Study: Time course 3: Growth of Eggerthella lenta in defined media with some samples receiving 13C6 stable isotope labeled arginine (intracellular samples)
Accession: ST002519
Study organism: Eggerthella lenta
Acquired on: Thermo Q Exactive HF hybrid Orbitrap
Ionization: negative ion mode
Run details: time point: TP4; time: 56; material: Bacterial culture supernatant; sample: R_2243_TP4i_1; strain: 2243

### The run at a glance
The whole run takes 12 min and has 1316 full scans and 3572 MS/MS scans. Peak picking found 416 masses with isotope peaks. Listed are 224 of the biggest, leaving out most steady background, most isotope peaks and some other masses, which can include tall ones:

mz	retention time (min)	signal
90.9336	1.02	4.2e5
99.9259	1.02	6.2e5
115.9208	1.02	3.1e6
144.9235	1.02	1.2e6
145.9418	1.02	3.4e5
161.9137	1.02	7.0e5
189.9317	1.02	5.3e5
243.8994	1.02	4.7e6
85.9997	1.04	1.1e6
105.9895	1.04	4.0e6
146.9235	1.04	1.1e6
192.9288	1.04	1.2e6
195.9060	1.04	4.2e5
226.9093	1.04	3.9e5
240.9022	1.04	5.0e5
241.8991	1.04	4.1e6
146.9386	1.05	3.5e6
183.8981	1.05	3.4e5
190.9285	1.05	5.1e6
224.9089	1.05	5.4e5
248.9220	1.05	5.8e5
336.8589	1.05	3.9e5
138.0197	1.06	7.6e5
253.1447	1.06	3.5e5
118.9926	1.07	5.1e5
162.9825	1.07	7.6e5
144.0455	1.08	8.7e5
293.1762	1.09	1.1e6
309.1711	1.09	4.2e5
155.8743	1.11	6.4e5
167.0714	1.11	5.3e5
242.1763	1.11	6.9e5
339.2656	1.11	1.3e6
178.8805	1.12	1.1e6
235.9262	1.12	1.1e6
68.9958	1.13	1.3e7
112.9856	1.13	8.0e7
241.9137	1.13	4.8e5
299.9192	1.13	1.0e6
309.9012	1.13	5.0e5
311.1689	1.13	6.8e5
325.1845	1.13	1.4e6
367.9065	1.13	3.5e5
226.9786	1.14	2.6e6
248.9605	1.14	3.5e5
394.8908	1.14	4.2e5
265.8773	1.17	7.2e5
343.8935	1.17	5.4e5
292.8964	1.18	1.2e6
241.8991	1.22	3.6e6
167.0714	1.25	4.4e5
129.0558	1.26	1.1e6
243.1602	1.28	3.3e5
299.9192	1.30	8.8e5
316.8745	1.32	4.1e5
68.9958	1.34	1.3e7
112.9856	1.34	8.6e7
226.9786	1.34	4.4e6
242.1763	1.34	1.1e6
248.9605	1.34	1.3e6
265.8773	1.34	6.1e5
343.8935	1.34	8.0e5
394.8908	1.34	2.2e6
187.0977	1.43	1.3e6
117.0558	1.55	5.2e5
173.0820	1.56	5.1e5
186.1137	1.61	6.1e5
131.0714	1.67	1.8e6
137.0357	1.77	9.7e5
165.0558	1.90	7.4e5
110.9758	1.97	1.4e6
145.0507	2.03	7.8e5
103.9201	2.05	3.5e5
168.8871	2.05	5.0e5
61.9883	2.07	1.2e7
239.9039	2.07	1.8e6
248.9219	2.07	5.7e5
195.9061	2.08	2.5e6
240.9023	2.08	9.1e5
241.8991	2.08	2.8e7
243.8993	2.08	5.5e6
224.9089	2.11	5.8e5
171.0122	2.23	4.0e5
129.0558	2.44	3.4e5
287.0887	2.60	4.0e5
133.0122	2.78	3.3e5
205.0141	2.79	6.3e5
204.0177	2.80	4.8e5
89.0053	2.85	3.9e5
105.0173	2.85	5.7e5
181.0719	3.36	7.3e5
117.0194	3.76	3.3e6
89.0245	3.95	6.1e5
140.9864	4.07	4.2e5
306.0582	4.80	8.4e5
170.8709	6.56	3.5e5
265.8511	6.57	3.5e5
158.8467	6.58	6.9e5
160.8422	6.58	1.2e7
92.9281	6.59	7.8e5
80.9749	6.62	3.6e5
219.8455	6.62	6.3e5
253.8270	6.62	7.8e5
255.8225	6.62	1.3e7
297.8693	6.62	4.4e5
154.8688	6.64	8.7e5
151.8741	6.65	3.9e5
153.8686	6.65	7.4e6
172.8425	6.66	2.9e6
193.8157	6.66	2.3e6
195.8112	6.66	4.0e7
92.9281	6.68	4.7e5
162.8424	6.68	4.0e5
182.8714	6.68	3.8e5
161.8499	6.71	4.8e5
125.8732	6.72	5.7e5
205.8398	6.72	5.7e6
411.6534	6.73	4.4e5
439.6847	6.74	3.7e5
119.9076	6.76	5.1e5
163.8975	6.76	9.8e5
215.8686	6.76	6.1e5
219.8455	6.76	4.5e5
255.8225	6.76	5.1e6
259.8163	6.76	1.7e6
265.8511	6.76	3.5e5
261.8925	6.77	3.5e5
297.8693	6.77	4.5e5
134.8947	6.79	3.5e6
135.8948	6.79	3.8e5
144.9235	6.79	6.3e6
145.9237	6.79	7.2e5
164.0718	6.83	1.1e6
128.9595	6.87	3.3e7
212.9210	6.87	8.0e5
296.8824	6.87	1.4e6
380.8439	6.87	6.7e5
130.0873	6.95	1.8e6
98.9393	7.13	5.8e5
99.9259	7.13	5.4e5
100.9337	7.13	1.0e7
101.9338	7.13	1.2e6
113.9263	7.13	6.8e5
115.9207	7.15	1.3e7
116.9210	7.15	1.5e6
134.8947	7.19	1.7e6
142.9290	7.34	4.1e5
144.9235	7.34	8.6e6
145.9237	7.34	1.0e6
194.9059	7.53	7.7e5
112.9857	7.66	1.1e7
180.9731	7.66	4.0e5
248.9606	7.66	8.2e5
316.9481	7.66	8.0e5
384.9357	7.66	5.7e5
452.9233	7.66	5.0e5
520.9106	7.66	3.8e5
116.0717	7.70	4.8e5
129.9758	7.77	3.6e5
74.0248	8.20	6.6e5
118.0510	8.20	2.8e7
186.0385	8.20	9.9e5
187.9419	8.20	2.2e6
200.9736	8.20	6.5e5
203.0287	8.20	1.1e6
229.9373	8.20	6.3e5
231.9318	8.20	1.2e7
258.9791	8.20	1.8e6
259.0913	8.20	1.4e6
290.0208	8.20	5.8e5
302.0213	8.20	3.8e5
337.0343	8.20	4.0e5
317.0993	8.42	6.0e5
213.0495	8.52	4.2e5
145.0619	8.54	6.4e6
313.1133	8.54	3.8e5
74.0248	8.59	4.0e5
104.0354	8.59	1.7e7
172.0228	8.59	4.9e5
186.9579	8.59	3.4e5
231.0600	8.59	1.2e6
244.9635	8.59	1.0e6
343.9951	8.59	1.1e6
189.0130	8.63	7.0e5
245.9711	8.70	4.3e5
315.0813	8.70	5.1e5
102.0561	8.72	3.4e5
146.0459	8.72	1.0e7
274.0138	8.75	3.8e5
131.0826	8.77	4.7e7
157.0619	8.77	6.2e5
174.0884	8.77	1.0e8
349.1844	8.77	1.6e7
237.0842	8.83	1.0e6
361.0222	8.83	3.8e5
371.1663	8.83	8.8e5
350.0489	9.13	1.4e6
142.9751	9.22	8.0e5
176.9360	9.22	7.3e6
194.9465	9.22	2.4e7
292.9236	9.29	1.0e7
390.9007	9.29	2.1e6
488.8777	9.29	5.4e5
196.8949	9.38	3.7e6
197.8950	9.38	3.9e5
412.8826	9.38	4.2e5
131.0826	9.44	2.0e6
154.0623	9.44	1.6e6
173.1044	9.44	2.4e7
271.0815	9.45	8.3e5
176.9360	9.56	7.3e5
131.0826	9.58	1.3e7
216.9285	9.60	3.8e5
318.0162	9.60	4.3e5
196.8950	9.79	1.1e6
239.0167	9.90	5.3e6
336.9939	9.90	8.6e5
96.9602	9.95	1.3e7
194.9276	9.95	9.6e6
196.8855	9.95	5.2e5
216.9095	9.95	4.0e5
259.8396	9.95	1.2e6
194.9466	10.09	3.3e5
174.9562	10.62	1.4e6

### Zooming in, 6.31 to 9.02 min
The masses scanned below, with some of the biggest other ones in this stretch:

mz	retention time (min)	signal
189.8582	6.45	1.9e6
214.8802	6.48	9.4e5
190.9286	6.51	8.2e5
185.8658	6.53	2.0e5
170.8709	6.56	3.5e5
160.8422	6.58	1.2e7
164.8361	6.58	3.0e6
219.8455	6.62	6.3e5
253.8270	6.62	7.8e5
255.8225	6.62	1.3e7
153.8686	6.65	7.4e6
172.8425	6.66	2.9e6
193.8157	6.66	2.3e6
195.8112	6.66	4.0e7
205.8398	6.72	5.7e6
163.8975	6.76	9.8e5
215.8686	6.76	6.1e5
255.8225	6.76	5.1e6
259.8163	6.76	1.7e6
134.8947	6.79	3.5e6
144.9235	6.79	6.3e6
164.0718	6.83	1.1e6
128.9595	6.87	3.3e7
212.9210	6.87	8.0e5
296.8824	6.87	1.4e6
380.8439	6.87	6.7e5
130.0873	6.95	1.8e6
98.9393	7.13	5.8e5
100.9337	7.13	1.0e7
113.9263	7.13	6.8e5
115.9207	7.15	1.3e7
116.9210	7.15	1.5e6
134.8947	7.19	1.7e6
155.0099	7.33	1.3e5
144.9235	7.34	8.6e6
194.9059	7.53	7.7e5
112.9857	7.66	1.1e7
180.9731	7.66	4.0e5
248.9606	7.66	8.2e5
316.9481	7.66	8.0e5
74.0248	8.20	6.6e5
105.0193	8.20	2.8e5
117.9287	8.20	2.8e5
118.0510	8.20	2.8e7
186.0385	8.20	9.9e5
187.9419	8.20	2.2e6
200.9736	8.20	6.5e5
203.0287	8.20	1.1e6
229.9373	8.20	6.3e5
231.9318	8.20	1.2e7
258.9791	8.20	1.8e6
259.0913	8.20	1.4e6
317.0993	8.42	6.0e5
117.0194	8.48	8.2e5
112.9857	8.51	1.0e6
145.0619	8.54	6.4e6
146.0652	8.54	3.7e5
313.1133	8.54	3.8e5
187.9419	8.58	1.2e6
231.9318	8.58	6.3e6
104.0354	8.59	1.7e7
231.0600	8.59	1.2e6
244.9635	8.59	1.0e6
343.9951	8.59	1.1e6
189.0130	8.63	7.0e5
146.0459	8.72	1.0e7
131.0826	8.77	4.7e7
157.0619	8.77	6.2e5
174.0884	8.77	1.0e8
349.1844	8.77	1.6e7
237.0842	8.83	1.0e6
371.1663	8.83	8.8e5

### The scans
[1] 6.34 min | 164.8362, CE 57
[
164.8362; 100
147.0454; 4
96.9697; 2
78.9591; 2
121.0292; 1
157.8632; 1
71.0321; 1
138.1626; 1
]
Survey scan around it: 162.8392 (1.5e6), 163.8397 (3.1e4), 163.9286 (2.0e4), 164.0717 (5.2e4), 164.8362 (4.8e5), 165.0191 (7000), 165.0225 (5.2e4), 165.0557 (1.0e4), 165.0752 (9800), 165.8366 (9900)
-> Reads as inorganic or metal-containing ion. (p = 0.80)

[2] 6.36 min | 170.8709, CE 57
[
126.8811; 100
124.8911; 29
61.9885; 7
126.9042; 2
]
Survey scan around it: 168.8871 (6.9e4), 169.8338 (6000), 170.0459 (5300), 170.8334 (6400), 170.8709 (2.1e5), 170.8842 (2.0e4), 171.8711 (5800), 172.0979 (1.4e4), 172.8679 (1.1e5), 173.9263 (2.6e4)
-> Reads as inorganic or metal-containing ion. (p = 0.80)

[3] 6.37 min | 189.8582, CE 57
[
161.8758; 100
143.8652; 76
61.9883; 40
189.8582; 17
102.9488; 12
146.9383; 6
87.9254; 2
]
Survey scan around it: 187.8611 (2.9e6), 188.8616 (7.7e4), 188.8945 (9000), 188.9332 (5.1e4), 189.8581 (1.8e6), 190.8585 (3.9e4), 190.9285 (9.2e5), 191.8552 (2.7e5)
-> Reads as inorganic or metal-containing ion. (p = 0.80)

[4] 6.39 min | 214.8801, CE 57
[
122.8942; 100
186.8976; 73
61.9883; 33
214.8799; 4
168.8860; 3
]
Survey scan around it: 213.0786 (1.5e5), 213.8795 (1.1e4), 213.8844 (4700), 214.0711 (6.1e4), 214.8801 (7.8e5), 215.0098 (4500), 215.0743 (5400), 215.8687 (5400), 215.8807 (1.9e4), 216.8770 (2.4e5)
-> Reads as inorganic or metal-containing ion. (p = 0.80)

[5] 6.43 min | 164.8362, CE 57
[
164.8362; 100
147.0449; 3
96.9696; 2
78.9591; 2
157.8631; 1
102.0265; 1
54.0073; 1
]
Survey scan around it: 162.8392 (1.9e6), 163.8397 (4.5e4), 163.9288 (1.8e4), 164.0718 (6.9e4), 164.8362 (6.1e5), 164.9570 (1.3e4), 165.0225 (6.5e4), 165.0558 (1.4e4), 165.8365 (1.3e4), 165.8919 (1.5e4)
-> Reads as inorganic or metal-containing ion. (p = 0.80)

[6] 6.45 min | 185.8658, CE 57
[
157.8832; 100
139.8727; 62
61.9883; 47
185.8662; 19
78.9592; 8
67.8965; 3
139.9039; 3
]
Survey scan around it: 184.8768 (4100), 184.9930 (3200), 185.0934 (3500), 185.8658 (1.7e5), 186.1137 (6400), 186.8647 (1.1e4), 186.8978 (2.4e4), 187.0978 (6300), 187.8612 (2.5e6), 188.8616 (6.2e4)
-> Reads as inorganic or metal-containing ion. A better scan would help confirm this. (p = 0.78)

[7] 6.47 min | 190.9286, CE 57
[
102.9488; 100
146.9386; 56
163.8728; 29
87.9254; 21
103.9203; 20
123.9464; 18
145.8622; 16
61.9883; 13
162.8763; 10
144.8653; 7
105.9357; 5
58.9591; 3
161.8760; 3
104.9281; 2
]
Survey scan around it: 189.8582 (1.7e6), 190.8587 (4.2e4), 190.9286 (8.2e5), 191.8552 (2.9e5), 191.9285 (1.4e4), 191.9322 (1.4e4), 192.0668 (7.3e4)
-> Reads as inorganic or metal-containing ion. (p = 0.80)

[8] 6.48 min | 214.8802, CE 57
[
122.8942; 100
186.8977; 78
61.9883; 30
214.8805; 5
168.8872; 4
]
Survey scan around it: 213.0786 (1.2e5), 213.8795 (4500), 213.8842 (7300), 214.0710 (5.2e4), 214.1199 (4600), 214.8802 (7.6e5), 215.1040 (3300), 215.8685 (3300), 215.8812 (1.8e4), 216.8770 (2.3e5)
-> Reads as inorganic or metal-containing ion. (p = 0.80)

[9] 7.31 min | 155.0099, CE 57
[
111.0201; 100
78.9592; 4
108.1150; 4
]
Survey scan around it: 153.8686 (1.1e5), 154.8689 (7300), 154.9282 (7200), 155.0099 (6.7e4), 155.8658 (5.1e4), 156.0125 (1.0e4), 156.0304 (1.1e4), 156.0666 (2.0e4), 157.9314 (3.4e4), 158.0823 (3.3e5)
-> Ion C5H3N2O4-, likely [M-H]- of C5H4N2O4; structure open. (p = 0.98).
Possible structures for C5H4N2O4 [M-H]- (probability):
- Orotic acid, O=C(O)c1cc(O)nc(O)n1: 33%
- not listed: 67%
Fragment ions:
- 111.0201 = C4H3N2O2- (CO2 lost)

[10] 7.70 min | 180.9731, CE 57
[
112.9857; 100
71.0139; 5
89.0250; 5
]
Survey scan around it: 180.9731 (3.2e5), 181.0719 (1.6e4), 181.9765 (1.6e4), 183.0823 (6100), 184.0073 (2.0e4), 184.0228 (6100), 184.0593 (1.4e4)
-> Ion C3HF3NaO4-, likely [M-H+HCOONa]- of C2HF3O2; structure open. This ion alone may not settle the call. (p = 0.91).
Fragment ions:
- 112.9857 = C2F3O2- (CHNaO2 lost)

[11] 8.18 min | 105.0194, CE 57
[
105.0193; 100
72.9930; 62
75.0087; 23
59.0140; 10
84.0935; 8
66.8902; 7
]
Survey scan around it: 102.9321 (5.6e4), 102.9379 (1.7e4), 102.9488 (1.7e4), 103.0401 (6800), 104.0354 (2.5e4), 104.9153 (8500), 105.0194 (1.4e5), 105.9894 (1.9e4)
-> Composition C3H5O4-; not identified further. (p = 1.00).
Fragment ions:
- 105.0193 = precursor
- 75.0087 = C2H3O3- (CH2O lost)
- 72.9930 = C2HO3- (CH4O lost)
- 59.0140 = C2H3O2- (CH2O2 lost)

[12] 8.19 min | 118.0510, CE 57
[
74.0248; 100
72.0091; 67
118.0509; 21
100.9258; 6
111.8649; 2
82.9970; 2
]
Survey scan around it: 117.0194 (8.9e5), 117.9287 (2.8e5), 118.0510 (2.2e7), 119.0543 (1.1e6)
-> Composition C4H8NO3-; not identified further. (p = 1.00).
Fragment ions:
- 118.0509 = precursor
- 74.0248 = C2H4NO2- (C2H4O lost)
- 72.0091 = C2H2NO2- (C2H6O lost)

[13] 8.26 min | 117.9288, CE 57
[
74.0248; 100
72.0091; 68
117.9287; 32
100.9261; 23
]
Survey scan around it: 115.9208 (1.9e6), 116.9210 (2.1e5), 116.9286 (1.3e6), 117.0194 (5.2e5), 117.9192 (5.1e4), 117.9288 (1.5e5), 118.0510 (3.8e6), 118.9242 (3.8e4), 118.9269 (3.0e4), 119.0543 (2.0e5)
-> Unknown. The spectrum may be mixed.

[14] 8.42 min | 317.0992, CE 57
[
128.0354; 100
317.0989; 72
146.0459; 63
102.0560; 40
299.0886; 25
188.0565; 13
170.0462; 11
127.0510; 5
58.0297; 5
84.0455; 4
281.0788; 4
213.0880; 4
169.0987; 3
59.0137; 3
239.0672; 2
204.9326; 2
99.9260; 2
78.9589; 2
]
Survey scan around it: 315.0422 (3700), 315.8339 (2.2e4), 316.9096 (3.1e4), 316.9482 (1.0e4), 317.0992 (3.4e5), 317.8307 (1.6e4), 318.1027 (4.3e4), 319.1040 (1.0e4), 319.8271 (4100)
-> Ion C12H17N2O8-, likely [M-H]- of C12H18N2O8; structure open. (p = 0.99).
Possible structures for C12H18N2O8 [M-H]- (probability):
- CC(=O)NC(CCC(=O)NC(CCC(=O)O)C(=O)O)C(=O)O (in silico): 14%
- CC(=O)NC(CCC(=O)O)C(=O)NC(CCC(=O)O)C(=O)O: 9%
- not listed: 77%
Fragment ions:
- 317.0989 = precursor
- 299.0886 = C12H15N2O7- (H2O lost)
- 188.0565 = C7H10NO5- (C5H7NO3 lost)
- 170.0462 = C7H8NO4- (C5H9NO4 lost)
- 146.0459 = C5H8NO4- (C7H9NO4 lost)
- 128.0354 = C5H6NO3- (C7H11NO5 lost)
- 127.0510 = C5H7N2O2- (C7H10O6 lost)
- 102.0560 = C4H8NO2-
- 84.0455 = C4H6NO-
- 58.0297 = C2H4NO-

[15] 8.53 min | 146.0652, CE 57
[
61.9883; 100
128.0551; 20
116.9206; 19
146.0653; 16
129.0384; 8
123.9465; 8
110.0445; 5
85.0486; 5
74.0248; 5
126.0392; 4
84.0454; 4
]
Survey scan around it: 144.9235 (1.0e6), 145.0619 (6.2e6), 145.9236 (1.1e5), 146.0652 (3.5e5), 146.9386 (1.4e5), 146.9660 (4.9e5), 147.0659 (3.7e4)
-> Composition C5H9N2O3-; not identified further. The selected precursor is its M+1 isotope peak. (p = 0.96)

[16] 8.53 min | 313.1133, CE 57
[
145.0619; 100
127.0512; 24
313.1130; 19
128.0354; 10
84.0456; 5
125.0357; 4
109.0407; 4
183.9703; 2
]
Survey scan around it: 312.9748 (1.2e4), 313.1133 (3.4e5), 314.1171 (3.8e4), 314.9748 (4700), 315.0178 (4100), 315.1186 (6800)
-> Tentative composition C12H17N4O6-. (p = 0.54).
Fragment ions:
- 313.1130 = precursor
- 145.0619 = C5H9N2O3- (C7H8N2O3 lost)
- 128.0354 = C5H6NO3- (C7H11N3O3 lost)
- 127.0512 = C5H7N2O2- (C7H10N2O4 lost)
- 125.0357 = C5H5N2O2- (C7H12N2O4 lost)
- 109.0407 = C5H5N2O-
- 84.0456 = C4H6NO-

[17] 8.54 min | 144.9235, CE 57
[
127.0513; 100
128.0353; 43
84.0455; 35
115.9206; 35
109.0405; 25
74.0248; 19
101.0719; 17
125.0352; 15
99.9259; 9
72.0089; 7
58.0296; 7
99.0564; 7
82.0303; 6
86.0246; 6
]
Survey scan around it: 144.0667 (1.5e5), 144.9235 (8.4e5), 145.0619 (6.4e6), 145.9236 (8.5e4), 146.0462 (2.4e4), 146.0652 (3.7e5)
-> Reads as metal adduct ion. A better scan would help confirm this. (p = 0.74) The spectrum may be mixed.

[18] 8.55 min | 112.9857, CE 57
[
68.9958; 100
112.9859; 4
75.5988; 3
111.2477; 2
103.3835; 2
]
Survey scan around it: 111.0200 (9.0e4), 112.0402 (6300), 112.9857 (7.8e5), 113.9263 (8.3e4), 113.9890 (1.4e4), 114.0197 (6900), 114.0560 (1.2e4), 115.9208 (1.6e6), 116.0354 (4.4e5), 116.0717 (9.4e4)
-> [M-H]- of C2HF3O2; best candidate, uncertain: Trifluoroacetic acid, O=C(O)C(F)(F)F. A better scan would help confirm this. (p = 0.55).
Possible structures for C2HF3O2 [M-H]- (probability):
- Trifluoroacetic acid, O=C(O)C(F)(F)F: 55%
- 2,2-difluoro-2-hydroxyacetyl fluoride, O=C(F)C(O)(F)F: 5%
- difluoromethyl carbonofluoridate, O=C(F)OC(F)F: 4%
- not listed: 36%
Fragment ions:
- 112.9859 = precursor
- 68.9958 = CF3- (CO2 lost)

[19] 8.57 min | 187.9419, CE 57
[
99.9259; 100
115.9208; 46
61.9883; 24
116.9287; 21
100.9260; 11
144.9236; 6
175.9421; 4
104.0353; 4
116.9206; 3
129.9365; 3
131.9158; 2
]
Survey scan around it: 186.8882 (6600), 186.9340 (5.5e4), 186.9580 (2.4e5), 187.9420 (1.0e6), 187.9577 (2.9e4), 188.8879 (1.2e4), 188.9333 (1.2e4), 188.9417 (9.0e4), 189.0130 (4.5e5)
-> Reads as inorganic or metal-containing ion. (p = 0.80)

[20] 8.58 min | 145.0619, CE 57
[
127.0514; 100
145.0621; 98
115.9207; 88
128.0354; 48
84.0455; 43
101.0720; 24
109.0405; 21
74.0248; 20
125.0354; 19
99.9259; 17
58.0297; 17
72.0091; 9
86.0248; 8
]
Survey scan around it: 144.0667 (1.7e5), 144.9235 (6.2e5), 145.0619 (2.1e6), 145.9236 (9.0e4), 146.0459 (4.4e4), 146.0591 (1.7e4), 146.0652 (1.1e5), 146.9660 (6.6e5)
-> [M-H]- of C5H10N2O3, probably Glutamine, NC(=O)CCC(N)C(=O)O. (p = 0.80).
Possible structures for C5H10N2O3 [M-H]- (probability):
- Glutamine, NC(=O)CCC(N)C(=O)O: 80%
- 4,4-diamino-5-oxopentanoic acid, NC(N)(C=O)CCC(=O)O: 4%
- 2,4-diamino-5-oxopentanoic acid, NC(C=O)CC(N)C(=O)O: 4%
- not listed: 12%
Fragment ions:
- 145.0621 = precursor
- 128.0354 = C5H6NO3- (NH3 lost)
- 127.0514 = C5H7N2O2- (H2O lost)
- 109.0405 = C5H5N2O- (2 H2O lost)
- 101.0720 = C4H9N2O- (CO2 lost)
- 86.0248 = C3H4NO2- (C2H5NO lost)
- 84.0455 = C4H6NO- (CH3NO2 lost)
- 74.0248 = C2H4NO2- glycinate
- 72.0091 = C2H2NO2- (C3H7NO lost)
- 58.0297 = C2H4NO- (C3H5NO2 lost)

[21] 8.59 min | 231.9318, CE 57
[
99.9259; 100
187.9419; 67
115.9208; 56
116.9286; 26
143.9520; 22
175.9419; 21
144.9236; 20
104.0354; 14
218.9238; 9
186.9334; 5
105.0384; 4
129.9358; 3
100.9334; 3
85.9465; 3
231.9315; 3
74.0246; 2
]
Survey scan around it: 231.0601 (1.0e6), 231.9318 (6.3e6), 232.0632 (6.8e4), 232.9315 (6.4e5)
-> Reads as inorganic or metal-containing ion. (p = 0.80)

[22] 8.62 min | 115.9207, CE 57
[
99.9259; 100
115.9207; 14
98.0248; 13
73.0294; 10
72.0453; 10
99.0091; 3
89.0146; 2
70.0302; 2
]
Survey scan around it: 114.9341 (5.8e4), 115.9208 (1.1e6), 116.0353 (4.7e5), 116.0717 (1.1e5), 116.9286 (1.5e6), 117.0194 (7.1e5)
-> Not annotated.

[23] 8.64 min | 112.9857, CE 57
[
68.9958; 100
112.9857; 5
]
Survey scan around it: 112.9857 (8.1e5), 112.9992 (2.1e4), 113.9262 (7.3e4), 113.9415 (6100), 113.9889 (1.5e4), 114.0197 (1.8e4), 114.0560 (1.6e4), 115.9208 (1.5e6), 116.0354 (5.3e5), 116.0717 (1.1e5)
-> [M-H]- of C2HF3O2, probably Trifluoroacetic acid, O=C(O)C(F)(F)F. (p = 0.76).
Possible structures for C2HF3O2 [M-H]- (probability):
- Trifluoroacetic acid, O=C(O)C(F)(F)F: 76%
- not listed: 24%
Fragment ions:
- 112.9857 = precursor
- 68.9958 = CF3- (CO2 lost)

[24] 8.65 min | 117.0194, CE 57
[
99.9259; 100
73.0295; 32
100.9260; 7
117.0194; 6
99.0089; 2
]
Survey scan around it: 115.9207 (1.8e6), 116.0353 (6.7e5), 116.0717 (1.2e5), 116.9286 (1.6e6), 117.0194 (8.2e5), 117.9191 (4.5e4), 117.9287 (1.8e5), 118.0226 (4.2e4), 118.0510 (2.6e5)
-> [M-H]- of C4H6O4, probably Succinic acid, O=C(O)CCC(=O)O. The spectrum may be mixed.

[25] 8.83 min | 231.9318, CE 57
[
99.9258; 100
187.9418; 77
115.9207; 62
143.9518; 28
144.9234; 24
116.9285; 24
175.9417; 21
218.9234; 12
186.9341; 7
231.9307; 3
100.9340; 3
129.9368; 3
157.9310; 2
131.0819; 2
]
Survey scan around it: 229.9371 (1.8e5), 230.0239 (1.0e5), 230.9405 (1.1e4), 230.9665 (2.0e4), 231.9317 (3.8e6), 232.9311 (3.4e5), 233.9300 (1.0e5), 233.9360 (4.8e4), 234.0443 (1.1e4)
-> Reads as inorganic or metal-containing ion. (p = 0.80)

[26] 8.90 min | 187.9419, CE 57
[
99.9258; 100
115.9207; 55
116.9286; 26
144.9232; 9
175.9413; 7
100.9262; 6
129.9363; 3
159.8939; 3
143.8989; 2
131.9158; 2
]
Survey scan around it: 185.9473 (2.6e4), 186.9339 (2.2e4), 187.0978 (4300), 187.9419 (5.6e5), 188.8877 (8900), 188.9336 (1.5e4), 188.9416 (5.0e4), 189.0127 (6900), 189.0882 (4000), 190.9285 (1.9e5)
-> Reads as inorganic or metal-containing ion. (p = 0.80)

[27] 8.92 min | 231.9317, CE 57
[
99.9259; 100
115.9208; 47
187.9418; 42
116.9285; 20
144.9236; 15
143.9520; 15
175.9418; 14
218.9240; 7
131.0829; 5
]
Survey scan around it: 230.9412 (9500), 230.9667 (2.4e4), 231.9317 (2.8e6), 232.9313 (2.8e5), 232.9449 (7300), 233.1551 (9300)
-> Reads as inorganic or metal-containing ion. (p = 0.80)

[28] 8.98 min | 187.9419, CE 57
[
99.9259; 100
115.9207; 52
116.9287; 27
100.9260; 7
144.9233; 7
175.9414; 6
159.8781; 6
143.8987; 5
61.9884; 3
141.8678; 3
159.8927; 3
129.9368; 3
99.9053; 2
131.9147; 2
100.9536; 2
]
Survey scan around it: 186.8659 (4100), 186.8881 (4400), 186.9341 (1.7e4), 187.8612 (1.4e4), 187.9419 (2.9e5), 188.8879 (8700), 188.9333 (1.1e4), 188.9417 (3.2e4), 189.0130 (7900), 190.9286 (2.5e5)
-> Reads as inorganic or metal-containing ion. (p = 0.80)

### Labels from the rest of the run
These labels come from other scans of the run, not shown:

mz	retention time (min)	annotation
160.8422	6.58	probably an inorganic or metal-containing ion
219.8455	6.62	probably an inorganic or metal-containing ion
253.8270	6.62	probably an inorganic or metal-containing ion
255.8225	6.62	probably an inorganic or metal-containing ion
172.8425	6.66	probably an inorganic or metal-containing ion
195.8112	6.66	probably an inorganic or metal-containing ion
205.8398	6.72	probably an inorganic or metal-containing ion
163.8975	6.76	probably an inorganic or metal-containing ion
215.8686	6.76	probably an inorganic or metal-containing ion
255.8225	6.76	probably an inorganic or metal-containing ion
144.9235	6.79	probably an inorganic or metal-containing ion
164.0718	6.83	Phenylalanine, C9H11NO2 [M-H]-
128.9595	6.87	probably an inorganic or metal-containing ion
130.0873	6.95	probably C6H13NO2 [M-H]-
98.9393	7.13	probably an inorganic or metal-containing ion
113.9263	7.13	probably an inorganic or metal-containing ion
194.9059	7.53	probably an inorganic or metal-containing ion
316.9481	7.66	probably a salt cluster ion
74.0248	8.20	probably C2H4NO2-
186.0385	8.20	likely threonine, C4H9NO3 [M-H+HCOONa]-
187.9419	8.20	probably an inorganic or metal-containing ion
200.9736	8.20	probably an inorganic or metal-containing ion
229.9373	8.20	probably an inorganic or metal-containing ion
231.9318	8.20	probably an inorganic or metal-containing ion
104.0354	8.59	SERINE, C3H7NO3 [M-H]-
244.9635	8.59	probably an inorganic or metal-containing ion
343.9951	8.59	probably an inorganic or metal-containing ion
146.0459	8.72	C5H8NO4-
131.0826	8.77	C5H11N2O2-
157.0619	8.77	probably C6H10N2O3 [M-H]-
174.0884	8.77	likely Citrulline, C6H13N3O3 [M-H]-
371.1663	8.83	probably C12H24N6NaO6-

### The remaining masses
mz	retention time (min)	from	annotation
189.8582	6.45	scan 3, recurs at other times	probably an inorganic or metal-containing ion (perhaps background, or a peak's tail)
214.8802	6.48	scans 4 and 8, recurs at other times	probably an inorganic or metal-containing ion (perhaps background, or a peak's tail)
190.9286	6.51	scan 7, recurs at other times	probably an inorganic or metal-containing ion (perhaps background, or a peak's tail)
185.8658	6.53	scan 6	probably an inorganic or metal-containing ion
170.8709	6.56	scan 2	probably an inorganic or metal-containing ion
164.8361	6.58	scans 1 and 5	probably an inorganic or metal-containing ion
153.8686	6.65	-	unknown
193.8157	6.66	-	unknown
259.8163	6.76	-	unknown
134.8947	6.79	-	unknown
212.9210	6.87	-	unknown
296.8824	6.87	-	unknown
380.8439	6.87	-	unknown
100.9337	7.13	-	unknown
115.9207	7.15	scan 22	unknown
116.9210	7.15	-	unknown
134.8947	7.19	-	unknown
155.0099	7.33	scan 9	probably C5H4N2O4 [M-H]-
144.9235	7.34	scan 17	probably a metal adduct ion
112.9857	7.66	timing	probably [M-H]- of the molecule that gives 180.9731 (C2HF3O2)
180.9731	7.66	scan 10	probably C2HF3O2 [M-H+HCOONa]-
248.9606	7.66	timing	probably [2M+Na-2H]- of the molecule that gives 180.9731 (C2HF3O2)
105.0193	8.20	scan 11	C3H5O4-
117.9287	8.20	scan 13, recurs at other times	unknown (perhaps background, or a peak's tail)
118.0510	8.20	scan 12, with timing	probably [M-H]- of the molecule that gives 186.0385 (likely threonine)
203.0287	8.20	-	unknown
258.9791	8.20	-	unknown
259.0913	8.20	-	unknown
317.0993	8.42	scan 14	probably C12H18N2O8 [M-H]-
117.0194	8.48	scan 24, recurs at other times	likely Succinic acid, C4H6O4 [M-H]- (the spectrum may be mixed) (perhaps background, or a peak's tail)
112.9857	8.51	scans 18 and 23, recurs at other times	likely Trifluoroacetic acid, C2HF3O2 [M-H]-, usually a lab contaminant (perhaps background, or a peak's tail)
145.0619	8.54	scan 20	likely Glutamine, C5H10N2O3 [M-H]-
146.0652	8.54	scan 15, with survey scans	probably an isotope peak of 145.0619
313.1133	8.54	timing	probably [2M+Na-2H]- of the molecule that gives 145.0619 (likely Glutamine)
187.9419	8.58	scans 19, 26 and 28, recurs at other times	probably an inorganic or metal-containing ion (perhaps background, or a peak's tail)
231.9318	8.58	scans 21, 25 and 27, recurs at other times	probably an inorganic or metal-containing ion (perhaps background, or a peak's tail)
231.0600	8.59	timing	probably [2M+Na-2H]- of the molecule that gives 104.0354 (SERINE)
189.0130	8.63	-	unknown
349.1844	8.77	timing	probably [2M-H]- of the molecule that gives 174.0884 (likely Citrulline)
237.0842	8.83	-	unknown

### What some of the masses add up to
- At 7.66 min, 3 masses probably come from one molecule, C2HF3O2: 180.9731 [M-H+HCOONa]-, 112.9857 [M-H]- and 248.9606 [2M+Na-2H]-.
- At 8.20 min, 2 masses probably come from one molecule, likely threonine (C4H9NO3): 186.0385 [M-H+HCOONa]- and 118.0510 [M-H]-.
- At 8.54 min, 2 masses probably come from one molecule, likely Glutamine (C5H10N2O3): 145.0619 [M-H]- and 313.1133 [2M+Na-2H]-.
- At 8.59 min, 2 masses probably come from one molecule, SERINE (C3H7NO3): 104.0354 [M-H]- and 231.0600 [2M+Na-2H]-.
- At 8.77 min, 2 masses probably come from one molecule, likely Citrulline (C6H13N3O3): 174.0884 [M-H]- and 349.1844 [2M-H]-.